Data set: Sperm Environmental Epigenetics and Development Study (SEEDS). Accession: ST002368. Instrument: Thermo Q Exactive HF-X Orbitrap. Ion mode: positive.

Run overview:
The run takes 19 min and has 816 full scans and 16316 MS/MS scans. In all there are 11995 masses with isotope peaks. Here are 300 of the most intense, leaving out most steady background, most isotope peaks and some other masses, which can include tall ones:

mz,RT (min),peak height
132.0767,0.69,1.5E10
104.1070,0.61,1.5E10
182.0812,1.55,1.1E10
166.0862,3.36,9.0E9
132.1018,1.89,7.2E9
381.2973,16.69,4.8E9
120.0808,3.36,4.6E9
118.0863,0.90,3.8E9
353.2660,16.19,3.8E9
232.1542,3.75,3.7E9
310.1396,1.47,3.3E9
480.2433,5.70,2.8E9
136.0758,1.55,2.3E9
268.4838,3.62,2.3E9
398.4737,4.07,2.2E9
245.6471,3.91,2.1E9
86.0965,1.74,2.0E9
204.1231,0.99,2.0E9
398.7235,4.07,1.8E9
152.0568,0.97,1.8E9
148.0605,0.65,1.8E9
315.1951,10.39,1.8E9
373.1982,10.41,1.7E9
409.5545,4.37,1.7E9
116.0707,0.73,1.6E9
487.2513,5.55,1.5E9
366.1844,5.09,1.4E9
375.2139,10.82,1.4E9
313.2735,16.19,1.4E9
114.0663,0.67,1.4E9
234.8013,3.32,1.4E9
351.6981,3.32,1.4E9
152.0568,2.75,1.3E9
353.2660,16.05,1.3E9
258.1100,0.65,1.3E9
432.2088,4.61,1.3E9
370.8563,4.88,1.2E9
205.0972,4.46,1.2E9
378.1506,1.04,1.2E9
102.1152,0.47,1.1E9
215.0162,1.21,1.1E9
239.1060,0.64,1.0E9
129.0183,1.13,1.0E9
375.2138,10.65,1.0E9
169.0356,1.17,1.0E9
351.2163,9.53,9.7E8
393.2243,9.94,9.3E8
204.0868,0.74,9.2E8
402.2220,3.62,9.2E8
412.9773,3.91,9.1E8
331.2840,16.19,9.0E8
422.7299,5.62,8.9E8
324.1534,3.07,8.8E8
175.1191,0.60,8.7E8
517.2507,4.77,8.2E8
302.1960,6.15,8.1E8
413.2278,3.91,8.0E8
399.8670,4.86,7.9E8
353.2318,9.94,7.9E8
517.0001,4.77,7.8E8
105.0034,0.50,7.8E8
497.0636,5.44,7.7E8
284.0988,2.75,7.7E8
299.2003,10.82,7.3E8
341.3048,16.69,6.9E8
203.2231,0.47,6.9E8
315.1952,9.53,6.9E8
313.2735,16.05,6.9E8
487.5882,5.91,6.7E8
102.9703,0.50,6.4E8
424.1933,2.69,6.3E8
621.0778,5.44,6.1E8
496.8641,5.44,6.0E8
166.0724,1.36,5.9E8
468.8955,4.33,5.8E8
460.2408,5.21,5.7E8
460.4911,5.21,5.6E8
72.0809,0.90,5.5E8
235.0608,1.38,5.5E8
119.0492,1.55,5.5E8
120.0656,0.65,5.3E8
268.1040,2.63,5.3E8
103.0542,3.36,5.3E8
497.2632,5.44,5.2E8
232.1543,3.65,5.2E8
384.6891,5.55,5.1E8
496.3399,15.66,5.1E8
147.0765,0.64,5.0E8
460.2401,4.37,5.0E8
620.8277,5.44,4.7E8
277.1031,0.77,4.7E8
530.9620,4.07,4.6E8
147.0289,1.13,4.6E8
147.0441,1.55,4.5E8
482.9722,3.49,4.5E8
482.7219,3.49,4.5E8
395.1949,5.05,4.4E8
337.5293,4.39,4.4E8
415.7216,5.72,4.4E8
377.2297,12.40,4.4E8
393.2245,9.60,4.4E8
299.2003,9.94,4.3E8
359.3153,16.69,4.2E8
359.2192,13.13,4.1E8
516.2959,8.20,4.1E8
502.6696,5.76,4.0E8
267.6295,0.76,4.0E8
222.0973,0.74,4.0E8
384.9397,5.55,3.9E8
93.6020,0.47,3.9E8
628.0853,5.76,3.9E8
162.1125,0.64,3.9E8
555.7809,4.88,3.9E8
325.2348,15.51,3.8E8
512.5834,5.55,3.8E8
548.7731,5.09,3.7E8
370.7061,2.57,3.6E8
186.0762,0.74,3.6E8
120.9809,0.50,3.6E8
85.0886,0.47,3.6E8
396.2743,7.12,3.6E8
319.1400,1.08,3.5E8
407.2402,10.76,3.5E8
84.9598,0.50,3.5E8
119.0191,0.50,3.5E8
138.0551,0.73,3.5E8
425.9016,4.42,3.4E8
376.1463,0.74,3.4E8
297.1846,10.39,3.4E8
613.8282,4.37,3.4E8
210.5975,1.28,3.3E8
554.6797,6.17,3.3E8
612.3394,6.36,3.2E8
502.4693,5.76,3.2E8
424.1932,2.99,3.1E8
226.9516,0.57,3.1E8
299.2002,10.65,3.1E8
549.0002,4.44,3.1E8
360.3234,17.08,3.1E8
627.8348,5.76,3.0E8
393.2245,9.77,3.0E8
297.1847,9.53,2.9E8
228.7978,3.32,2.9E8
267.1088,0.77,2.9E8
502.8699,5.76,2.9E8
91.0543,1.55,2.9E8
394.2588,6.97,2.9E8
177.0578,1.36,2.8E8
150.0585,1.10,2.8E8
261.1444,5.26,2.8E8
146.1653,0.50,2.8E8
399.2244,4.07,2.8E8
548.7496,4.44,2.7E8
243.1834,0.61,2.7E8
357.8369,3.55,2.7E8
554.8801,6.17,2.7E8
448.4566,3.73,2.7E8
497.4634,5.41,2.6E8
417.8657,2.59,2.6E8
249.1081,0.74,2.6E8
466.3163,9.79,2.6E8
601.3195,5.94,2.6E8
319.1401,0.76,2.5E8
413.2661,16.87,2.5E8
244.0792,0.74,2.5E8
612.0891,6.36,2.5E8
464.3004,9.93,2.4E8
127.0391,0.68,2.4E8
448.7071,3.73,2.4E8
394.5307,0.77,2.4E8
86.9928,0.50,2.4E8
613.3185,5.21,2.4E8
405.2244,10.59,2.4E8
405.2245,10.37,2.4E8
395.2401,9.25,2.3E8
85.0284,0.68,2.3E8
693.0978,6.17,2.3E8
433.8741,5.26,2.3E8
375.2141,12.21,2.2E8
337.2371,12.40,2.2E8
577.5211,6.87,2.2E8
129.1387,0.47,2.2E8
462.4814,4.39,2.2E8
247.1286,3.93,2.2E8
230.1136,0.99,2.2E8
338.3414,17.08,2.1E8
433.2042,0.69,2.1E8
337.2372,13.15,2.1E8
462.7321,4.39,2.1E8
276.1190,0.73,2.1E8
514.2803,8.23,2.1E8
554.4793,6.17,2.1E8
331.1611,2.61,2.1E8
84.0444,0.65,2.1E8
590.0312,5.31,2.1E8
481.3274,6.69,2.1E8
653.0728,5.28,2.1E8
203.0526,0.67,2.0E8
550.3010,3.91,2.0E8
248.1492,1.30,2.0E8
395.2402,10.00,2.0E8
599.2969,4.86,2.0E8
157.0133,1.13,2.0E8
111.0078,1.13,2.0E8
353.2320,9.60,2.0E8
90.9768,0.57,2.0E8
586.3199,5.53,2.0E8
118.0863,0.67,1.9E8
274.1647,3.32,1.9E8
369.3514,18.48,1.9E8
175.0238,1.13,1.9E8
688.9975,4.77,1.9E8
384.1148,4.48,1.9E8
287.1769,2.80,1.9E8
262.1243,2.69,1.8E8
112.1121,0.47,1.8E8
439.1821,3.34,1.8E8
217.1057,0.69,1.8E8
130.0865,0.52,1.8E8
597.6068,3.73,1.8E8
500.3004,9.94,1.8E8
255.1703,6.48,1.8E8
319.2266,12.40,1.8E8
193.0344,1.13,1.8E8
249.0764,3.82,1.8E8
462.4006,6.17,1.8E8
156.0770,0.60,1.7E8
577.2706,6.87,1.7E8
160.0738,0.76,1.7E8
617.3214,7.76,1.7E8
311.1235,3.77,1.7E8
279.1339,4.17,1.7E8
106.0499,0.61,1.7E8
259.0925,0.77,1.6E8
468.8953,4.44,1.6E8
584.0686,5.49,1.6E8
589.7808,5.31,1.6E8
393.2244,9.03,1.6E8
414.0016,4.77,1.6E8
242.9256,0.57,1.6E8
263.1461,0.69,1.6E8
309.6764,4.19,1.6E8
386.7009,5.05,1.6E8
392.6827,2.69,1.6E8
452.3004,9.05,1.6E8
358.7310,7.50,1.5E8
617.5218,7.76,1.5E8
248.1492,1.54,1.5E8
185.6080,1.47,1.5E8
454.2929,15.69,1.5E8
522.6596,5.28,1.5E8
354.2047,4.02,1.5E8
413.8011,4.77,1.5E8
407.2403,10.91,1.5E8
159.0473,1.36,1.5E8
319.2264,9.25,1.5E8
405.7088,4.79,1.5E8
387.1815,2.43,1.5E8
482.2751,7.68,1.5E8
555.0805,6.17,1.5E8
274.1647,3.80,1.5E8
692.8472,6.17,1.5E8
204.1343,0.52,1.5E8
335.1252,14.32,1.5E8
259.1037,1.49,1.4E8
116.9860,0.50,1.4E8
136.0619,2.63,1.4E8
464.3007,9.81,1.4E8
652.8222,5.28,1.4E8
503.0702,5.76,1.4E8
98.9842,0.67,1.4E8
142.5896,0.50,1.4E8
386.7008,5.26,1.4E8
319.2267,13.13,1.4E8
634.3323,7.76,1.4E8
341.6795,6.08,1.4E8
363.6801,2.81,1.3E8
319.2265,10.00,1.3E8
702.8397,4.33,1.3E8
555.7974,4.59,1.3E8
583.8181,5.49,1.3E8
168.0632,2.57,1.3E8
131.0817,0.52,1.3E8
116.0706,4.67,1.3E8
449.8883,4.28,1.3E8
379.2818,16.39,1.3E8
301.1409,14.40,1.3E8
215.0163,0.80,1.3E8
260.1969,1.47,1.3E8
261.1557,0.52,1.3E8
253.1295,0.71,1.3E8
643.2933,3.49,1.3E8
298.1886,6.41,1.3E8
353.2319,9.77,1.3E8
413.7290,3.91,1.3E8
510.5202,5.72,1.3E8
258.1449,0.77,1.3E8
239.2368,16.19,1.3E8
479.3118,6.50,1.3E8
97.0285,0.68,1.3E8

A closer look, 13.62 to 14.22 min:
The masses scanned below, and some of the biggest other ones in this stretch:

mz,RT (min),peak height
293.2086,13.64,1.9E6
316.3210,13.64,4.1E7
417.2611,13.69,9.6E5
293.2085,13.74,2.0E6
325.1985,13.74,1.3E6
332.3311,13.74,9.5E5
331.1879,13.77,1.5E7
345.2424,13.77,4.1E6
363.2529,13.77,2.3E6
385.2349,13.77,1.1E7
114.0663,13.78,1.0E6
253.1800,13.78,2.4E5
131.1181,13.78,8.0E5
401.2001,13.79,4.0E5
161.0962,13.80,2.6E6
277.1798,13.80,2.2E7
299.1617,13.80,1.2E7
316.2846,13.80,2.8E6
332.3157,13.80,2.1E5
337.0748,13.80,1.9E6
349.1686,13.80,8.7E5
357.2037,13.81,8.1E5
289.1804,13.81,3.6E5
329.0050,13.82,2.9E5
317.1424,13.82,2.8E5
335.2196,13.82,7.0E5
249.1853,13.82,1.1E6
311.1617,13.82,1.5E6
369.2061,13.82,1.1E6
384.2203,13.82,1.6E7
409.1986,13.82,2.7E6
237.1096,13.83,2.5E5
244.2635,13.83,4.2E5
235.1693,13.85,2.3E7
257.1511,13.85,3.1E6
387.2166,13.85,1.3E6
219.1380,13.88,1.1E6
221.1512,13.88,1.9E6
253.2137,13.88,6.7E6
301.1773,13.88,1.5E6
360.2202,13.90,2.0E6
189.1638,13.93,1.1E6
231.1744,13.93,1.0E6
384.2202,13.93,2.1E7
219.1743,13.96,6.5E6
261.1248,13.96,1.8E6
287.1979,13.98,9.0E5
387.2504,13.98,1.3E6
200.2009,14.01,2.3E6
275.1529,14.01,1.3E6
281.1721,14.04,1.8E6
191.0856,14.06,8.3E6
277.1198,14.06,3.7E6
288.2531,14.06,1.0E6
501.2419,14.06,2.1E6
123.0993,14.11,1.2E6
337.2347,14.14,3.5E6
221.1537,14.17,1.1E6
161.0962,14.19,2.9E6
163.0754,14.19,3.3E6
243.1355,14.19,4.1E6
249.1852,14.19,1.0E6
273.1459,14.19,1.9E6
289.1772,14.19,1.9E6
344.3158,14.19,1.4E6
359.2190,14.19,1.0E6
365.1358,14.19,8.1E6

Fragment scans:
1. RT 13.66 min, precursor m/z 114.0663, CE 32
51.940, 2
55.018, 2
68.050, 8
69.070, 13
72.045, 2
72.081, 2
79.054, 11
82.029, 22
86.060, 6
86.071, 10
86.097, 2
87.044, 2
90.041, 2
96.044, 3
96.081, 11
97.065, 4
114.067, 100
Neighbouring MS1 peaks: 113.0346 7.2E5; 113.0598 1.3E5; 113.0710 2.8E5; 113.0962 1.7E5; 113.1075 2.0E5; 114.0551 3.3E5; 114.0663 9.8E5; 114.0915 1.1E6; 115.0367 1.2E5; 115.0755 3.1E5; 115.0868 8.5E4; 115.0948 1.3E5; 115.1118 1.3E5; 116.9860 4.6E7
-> Ion formula C4H8N3O+; adduct and structure open. The spectrum may be mixed.

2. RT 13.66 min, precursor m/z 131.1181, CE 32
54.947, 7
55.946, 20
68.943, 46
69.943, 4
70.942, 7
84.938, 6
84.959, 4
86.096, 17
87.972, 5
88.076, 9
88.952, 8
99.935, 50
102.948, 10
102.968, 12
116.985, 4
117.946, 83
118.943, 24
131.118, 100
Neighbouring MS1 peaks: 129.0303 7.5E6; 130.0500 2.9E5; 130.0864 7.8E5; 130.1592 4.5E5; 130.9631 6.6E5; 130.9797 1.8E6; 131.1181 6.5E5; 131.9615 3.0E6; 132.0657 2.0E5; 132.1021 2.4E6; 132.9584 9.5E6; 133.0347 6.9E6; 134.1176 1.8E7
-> Likely inorganic or metal-containing ion. The spectrum may be mixed.

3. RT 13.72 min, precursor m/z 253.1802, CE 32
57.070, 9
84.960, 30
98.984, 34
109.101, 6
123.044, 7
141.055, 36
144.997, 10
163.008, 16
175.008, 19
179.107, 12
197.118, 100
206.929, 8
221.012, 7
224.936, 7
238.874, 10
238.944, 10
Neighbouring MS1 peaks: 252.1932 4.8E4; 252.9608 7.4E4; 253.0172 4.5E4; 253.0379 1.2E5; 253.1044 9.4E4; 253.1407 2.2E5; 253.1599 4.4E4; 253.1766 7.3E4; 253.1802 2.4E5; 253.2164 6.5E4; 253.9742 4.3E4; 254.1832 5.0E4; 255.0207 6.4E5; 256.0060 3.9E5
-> Tentative composition C15H25O3+. The spectrum may be mixed.
Fragment ions:
57.070: C4H9+ loss of C11H16O3
109.101: C8H13+ loss of C7H12O3
123.044: C7H7O2+ loss of C8H18O
141.055: C7H9O3+ loss of C8H16
179.107: C11H15O2+ loss of C4H10O
197.118: C11H17O3+ loss of C4H8

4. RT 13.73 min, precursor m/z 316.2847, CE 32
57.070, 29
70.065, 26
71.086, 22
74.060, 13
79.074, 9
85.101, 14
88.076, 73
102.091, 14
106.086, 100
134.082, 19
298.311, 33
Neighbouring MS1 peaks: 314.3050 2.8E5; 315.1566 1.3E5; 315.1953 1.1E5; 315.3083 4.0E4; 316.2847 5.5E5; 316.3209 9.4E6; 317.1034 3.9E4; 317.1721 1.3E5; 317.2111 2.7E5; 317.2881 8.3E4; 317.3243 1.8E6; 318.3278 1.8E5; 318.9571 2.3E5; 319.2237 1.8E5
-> Ion formula C18H38NO3+; adduct and structure open.
Chance of each structure for C18H37NO3 [M+H]+:
N,N-bis(2-hydroxyethyl)tetradecanamide, CCCCCCCCCCCCCC(=O)N(CCO)CCO 0.25
something else 0.75
Fragment ions:
57.070: C4H9+
70.065: C4H8N+
71.086: C5H11+
74.060: C3H8NO+
85.101: C6H13+
88.076: C4H10NO+
102.091: C5H12NO+
106.086: C4H12NO2+
134.082: C5H12NO3+ loss of C13H26

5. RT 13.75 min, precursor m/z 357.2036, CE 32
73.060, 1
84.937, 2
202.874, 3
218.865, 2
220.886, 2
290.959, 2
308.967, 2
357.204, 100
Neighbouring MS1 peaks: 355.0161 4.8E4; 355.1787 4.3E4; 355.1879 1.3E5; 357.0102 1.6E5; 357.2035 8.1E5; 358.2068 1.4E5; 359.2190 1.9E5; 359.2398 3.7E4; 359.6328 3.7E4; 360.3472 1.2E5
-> Tentative composition C20H30NaO4+. A better scan would help confirm this.

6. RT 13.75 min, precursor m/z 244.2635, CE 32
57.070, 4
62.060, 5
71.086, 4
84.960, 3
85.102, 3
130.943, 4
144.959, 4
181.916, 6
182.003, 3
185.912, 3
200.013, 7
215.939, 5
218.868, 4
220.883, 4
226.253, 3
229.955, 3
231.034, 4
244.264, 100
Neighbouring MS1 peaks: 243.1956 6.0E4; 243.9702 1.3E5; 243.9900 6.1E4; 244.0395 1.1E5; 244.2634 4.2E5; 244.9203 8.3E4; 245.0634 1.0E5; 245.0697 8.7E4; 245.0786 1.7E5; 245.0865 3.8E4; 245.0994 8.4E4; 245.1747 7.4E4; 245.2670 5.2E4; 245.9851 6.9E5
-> Likely formula C15H33NO ([M+H]+, ion C15H34NO+).

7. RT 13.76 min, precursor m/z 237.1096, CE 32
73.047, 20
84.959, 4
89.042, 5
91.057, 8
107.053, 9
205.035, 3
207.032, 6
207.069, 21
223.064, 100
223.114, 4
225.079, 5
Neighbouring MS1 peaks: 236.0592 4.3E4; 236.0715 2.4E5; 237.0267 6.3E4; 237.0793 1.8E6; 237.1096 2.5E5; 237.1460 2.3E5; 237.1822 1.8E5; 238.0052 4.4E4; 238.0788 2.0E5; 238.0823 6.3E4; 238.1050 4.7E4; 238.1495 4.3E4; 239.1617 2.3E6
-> Likely siloxane background ion. The spectrum may be mixed.

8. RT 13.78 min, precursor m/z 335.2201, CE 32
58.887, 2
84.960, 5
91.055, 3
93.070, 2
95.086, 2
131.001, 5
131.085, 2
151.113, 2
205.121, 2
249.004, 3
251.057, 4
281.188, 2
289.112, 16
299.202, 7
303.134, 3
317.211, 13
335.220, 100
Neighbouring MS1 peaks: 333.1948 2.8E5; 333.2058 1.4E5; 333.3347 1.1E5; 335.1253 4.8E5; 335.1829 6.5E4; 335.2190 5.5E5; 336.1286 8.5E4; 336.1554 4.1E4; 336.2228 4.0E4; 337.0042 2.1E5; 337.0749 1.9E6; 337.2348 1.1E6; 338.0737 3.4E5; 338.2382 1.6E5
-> Tentative composition C18H32NaO4+. A better scan would help confirm this.

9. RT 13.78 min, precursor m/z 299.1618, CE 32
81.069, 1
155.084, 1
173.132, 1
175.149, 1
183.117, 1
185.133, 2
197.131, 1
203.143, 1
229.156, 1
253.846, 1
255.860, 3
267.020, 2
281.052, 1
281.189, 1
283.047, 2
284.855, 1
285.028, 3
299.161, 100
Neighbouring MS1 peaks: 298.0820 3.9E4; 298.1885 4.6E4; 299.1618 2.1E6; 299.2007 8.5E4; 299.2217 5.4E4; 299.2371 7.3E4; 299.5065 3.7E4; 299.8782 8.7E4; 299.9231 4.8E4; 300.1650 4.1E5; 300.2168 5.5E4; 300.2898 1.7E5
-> Ion formula C17H24NaO3+; adduct and structure open. A better scan would help confirm this.

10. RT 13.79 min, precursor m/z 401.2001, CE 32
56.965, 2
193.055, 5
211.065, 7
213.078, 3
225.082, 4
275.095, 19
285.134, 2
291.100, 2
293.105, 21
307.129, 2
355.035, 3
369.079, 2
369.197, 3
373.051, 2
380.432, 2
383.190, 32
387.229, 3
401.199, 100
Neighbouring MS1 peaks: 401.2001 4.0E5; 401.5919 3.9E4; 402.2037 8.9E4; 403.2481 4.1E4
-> Mass differences fit H2O to 383.190. Formula candidates: C20H33O6S+ 0.09.

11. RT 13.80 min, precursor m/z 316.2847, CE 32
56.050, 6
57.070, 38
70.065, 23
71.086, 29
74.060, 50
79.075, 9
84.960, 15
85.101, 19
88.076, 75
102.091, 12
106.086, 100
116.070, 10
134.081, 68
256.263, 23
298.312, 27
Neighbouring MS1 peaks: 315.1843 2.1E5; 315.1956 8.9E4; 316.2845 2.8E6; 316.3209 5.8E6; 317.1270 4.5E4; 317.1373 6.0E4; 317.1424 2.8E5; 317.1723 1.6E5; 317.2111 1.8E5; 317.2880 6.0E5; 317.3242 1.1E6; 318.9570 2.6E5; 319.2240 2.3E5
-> Ion formula C18H38NO3+; adduct and structure open.
Chance of each structure for C18H37NO3 [M+H]+:
N,N-bis(2-hydroxyethyl)tetradecanamide, CCCCCCCCCCCCCC(=O)N(CCO)CCO 0.25
something else 0.75
Fragment ions:
56.050: C3H6N+
57.070: C4H9+
70.065: C4H8N+
71.086: C5H11+
74.060: C3H8NO+
85.101: C6H13+
88.076: C4H10NO+
102.091: C5H12NO+
106.086: C4H12NO2+
116.070: C5H10NO2+
134.081: C5H12NO3+ loss of C13H26
256.263: C16H34NO+ loss of C2H4O2

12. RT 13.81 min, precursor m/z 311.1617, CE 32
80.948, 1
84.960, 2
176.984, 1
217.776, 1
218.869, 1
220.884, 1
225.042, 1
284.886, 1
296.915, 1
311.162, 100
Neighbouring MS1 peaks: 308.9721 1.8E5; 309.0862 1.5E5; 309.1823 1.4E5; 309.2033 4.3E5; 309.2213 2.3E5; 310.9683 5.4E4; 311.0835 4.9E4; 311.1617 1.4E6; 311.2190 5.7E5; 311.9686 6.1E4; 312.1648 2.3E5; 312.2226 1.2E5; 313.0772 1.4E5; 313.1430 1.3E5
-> Ion formula C18H24NaO3+; adduct and structure open. This ion alone may not settle the call.

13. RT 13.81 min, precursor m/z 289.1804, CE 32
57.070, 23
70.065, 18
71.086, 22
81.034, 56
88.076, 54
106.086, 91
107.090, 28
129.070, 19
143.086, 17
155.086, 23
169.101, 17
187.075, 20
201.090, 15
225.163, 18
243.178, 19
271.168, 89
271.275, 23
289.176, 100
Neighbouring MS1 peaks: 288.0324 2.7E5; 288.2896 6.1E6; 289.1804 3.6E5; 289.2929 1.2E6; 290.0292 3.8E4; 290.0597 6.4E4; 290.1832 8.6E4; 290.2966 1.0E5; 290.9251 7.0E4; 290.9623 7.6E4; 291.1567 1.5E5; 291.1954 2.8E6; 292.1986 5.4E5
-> By mass alone: 169.101 C13H13+, 155.086 C12H11+, 143.086 C11H11+, 129.070 C10H9+, 88.076 C4H10NO+, 81.034 C5H5O+, 71.086 C5H11+, 70.065 C4H8N+, 57.070 C4H9+. The spectrum may be mixed.

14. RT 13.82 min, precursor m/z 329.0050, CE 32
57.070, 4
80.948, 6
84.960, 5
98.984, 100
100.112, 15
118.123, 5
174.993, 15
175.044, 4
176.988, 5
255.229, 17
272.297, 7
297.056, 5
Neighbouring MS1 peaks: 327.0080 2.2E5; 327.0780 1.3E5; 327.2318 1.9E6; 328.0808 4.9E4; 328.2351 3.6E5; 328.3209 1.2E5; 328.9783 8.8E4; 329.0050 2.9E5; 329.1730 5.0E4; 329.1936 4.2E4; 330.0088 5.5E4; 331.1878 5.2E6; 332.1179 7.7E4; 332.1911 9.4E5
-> Tentative composition C9H19Cl3O4P+. The selected precursor is its M+2 isotope peak. The spectrum may be mixed.

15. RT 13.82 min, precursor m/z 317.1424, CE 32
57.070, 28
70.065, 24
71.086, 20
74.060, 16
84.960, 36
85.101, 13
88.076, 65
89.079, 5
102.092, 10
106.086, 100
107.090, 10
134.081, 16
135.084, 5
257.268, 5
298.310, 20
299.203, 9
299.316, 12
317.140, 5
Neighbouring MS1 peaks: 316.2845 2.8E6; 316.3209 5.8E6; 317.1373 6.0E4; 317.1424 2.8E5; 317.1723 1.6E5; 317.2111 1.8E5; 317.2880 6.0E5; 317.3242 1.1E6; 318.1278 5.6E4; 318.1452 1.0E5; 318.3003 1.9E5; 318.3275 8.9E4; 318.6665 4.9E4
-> By mass alone: 134.081 C5H12NO3+, 106.086 C4H12NO2+, 102.092 C5H12NO+, 88.076 C4H10NO+, 85.101 C6H13+, 74.060 C3H8NO+, 71.086 C5H11+, 70.065 C4H8N+, 57.070 C4H9+. The spectrum may be mixed.

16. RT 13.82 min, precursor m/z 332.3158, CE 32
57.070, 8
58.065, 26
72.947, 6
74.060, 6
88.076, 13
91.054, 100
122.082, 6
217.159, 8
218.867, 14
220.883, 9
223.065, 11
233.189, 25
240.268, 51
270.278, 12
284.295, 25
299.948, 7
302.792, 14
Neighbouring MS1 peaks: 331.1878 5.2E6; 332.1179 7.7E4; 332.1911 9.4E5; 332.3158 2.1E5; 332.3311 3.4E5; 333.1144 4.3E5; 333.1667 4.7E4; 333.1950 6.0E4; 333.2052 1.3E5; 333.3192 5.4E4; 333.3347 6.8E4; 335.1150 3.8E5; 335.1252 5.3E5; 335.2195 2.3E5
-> Tentative composition C19H42NO3+. The spectrum may be mixed.
Fragment ions:
57.070: C4H9+
58.065: C3H8N+
74.060: C3H8NO+
88.076: C4H10NO+
91.054: C7H7+
122.082: C4H12NO3+
240.268: C16H34N+ loss of C3H8O3
284.295: C18H38NO+ loss of CH4O2

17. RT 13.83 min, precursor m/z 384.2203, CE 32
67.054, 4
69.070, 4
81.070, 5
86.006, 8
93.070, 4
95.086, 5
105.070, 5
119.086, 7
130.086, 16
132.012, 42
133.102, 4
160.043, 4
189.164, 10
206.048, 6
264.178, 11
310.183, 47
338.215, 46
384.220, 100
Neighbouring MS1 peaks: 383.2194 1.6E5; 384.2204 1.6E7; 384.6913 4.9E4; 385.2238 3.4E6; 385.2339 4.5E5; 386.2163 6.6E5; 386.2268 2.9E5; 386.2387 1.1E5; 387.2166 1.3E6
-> Likely formula C20H33NO4S ([M+H]+, ion C20H34NO4S+).
Fragment ions:
67.054: C5H7+
69.070: C5H9+
81.070: C6H9+
86.006: C3H4NS+
93.070: C7H9+
95.086: C7H11+
105.070: C8H9+
119.086: C9H11+
130.086: C6H12NO2+
132.012: C4H6NO2S+
133.102: C10H13+
160.043: C6H10NO2S+
189.164: C14H21+ loss of C6H13NO4S
206.048: C7H12NO4S+ loss of C13H22
264.178: C16H26NS+ loss of C4H8O4
310.183: C17H28NO2S+ loss of C3H6O2
338.215: C19H32NO2S+ loss of CH2O2
384.220: C20H34NO4S+ precursor

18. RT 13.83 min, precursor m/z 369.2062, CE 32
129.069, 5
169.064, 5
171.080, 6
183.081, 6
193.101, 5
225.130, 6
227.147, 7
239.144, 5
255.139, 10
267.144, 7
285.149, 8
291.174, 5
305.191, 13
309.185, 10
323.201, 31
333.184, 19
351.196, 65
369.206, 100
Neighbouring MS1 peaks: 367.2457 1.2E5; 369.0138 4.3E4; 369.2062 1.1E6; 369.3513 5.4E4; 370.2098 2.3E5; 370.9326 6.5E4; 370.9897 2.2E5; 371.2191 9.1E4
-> Ion formula C23H29O4+; adduct and structure open.
Fragment ions:
129.069: C10H9+
169.064: C12H9O+
171.080: C12H11O+ loss of C11H18O3
183.081: C13H11O+ loss of C10H18O3
193.101: C15H13+ loss of C8H16O4
239.144: C17H19O+ loss of C6H10O3
285.149: C18H21O3+ loss of C5H8O
291.174: C21H23O+ loss of C2H6O3
305.191: C22H25O+ loss of CH2O2 + H2O
309.185: C21H25O2+ loss of C2H4O2
323.201: C22H27O2+ loss of CH2O2
351.196: C23H27O3+ loss of H2O
369.206: C23H29O4+ precursor

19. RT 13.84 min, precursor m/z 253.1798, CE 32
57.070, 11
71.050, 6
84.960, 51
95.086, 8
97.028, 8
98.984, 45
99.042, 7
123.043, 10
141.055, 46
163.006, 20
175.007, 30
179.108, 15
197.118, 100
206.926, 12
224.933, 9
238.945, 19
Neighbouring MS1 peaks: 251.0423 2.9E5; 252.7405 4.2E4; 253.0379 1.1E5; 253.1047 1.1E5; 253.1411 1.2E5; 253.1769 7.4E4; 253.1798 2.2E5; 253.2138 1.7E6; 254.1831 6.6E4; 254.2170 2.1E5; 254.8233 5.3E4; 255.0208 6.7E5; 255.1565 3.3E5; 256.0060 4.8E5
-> Tentative composition C15H25O3+. The spectrum may be mixed.
Fragment ions:
57.070: C4H9+ loss of C11H16O3
71.050: C4H7O+ loss of C11H18O2
95.086: C7H11+ loss of C8H14O3
97.028: C5H5O2+ loss of C10H20O
123.043: C7H7O2+ loss of C8H18O
141.055: C7H9O3+ loss of C8H16
179.108: C11H15O2+ loss of C4H10O
197.118: C11H17O3+ loss of C4H8

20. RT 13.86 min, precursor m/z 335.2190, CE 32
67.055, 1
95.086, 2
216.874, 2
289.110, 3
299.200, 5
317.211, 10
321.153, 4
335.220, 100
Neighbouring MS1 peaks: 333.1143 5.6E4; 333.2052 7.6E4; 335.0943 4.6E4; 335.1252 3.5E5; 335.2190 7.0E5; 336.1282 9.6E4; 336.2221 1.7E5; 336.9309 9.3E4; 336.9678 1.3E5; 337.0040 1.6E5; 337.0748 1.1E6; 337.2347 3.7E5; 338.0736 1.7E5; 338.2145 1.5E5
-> Tentative composition C18H32NaO4+. A better scan would help confirm this.

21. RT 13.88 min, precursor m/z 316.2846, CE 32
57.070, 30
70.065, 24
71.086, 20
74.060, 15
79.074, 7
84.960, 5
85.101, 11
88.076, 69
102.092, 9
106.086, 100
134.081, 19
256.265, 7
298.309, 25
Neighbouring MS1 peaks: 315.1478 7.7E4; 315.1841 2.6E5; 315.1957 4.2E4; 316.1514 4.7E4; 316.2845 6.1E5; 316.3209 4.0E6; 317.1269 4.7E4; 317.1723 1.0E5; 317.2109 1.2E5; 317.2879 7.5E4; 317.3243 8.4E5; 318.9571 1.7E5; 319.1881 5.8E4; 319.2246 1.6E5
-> Likely formula C18H37NO3 ([M+H]+, ion C18H38NO3+). The spectrum may be mixed.
Chance of each structure for C18H37NO3 [M+H]+:
N,N-bis(2-hydroxyethyl)tetradecanamide, CCCCCCCCCCCCCC(=O)N(CCO)CCO 0.25
something else 0.75
Fragment ions:
57.070: C4H9+
70.065: C4H8N+
71.086: C5H11+
74.060: C3H8NO+
85.101: C6H13+
88.076: C4H10NO+
102.092: C5H12NO+
106.086: C4H12NO2+
134.081: C5H12NO3+ loss of C13H26

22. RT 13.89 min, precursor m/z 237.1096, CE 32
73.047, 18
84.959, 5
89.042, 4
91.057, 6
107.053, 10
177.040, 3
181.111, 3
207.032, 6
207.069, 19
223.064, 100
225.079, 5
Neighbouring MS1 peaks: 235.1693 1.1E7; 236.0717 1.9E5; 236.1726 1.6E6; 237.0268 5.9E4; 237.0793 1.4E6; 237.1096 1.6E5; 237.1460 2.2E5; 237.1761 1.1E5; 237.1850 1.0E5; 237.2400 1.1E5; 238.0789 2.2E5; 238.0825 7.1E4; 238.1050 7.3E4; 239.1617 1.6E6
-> Likely siloxane background ion. The spectrum may be mixed.

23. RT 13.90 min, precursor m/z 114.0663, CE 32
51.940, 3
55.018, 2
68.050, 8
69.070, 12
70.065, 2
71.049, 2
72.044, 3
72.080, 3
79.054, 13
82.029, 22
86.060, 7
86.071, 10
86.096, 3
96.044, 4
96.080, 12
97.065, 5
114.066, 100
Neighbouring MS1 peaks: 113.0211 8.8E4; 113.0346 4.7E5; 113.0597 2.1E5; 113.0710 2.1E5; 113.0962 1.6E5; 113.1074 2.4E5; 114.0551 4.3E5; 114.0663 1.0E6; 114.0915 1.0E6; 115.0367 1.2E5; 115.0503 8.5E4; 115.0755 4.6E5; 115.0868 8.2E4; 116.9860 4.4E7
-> Ion formula C4H8N3O+; adduct and structure open. The spectrum may be mixed.

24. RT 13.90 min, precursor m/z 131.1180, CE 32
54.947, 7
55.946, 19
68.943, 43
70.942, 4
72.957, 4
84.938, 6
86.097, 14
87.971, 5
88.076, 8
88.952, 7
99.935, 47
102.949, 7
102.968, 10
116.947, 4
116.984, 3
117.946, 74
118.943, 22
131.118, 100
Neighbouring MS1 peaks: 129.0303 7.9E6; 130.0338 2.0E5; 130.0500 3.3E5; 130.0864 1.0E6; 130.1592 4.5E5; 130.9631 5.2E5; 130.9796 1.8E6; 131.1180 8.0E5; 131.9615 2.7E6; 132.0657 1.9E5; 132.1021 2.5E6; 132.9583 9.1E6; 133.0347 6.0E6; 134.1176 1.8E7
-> Likely inorganic or metal-containing ion. The spectrum may be mixed.

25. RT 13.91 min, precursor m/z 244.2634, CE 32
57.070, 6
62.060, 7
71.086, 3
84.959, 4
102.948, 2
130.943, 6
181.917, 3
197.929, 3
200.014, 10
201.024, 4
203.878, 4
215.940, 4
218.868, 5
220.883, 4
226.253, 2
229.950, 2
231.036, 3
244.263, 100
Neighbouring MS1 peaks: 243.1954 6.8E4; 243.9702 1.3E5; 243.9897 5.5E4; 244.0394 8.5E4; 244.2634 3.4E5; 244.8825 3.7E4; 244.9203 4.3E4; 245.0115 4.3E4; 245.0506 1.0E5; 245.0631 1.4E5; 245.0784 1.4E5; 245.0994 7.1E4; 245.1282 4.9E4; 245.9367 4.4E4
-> Likely formula C15H33NO ([M+H]+, ion C15H34NO+). The spectrum may be mixed.

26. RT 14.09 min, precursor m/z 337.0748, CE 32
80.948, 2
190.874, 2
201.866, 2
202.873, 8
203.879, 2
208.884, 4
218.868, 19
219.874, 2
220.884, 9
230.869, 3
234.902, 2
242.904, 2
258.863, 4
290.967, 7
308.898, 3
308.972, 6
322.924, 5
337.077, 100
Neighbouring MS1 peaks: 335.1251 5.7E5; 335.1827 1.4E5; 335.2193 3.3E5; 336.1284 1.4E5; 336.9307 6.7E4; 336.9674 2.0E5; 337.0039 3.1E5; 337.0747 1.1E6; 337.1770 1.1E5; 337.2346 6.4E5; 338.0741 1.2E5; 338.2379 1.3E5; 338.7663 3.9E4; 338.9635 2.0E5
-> Reads as iron adduct ion (Fe2C9H27N3O3+). The spectrum may be mixed.

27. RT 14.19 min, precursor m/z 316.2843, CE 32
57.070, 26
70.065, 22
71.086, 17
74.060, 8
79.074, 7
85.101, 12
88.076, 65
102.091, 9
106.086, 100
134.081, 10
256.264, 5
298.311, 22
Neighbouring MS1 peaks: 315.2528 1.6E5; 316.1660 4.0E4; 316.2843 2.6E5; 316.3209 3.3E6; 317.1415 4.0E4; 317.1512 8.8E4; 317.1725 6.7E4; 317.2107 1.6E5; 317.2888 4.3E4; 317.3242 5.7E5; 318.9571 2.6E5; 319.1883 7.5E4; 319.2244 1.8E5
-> Likely formula C18H37NO3 ([M+H]+, ion C18H38NO3+). The spectrum may be mixed.
Chance of each structure for C18H37NO3 [M+H]+:
N,N-bis(2-hydroxyethyl)tetradecanamide, CCCCCCCCCCCCCC(=O)N(CCO)CCO 0.25
something else 0.75
Fragment ions:
57.070: C4H9+
70.065: C4H8N+
71.086: C5H11+
74.060: C3H8NO+
85.101: C6H13+
88.076: C4H10NO+
102.091: C5H12NO+
106.086: C4H12NO2+
134.081: C5H12NO3+ loss of C13H26
256.264: C16H34NO+ loss of C2H4O2

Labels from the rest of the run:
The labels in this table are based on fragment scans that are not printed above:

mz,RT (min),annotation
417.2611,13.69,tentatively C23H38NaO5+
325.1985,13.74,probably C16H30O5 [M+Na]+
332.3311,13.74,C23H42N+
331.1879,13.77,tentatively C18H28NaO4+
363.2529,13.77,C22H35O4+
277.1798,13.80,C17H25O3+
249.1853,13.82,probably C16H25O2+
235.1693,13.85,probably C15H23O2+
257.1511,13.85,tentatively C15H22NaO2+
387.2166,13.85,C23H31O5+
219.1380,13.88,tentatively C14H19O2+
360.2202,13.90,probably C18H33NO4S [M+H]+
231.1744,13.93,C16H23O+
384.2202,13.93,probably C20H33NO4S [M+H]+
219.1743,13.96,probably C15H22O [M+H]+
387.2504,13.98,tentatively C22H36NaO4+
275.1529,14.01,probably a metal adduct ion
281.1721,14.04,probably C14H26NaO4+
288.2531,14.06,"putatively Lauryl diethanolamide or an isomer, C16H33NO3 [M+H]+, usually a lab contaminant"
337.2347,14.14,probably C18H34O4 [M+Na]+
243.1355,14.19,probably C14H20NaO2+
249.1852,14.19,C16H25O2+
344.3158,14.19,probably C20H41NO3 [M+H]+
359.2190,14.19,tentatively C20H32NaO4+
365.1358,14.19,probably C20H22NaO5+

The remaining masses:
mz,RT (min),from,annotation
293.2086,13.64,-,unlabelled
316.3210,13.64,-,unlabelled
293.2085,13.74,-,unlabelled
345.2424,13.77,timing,probably [M+H-H2O]+ of the molecule that gives 363.2529 (C22H34O4)
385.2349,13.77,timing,probably [M+Na]+ of the molecule that gives 363.2529 (C22H34O4)
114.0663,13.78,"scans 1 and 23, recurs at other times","probably C4H8N3O+ (the spectrum may be mixed) (perhaps background, or a peak's tail)"
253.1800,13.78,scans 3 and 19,tentatively C15H25O3+ (the spectrum may be mixed)
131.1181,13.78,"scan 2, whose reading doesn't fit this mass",unlabelled
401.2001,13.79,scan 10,unlabelled
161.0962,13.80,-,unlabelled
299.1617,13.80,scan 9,probably C17H24NaO3+
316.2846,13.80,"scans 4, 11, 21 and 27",probably C18H37NO3 [M+H]+ (the spectrum may be mixed)
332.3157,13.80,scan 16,tentatively C19H42NO3+ (the spectrum may be mixed)
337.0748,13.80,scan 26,probably an iron adduct ion
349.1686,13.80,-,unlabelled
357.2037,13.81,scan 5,tentatively C20H30NaO4+
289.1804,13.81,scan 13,unlabelled
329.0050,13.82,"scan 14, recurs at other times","perhaps an isotope peak of C9H19Cl3O4P+ (perhaps background, or a peak's tail)"
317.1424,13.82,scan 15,unlabelled
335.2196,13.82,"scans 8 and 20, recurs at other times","tentatively C18H32NaO4+ (perhaps background, or a peak's tail)"
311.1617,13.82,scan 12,probably C18H24NaO3+
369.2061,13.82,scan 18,C23H29O4+
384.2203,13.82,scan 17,probably C20H33NO4S [M+H]+
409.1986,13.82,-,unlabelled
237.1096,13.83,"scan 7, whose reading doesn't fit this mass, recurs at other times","unlabelled (perhaps background, or a peak's tail)"
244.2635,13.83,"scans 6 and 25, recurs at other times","probably C15H33NO [M+H]+ (perhaps background, or a peak's tail)"
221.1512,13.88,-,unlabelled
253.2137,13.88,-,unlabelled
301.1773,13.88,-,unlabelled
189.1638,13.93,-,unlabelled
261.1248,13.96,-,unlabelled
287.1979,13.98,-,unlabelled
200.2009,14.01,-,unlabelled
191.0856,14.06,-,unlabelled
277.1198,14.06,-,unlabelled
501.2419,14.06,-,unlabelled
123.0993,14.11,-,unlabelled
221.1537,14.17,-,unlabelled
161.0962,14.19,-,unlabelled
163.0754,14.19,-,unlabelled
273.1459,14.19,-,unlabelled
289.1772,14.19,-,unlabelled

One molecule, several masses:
- At 13.77 min, 3 masses probably come from one molecule, C22H34O4: 363.2529 [M+H]+, 385.2349 [M+Na]+ and 345.2424 [M+H-H2O]+.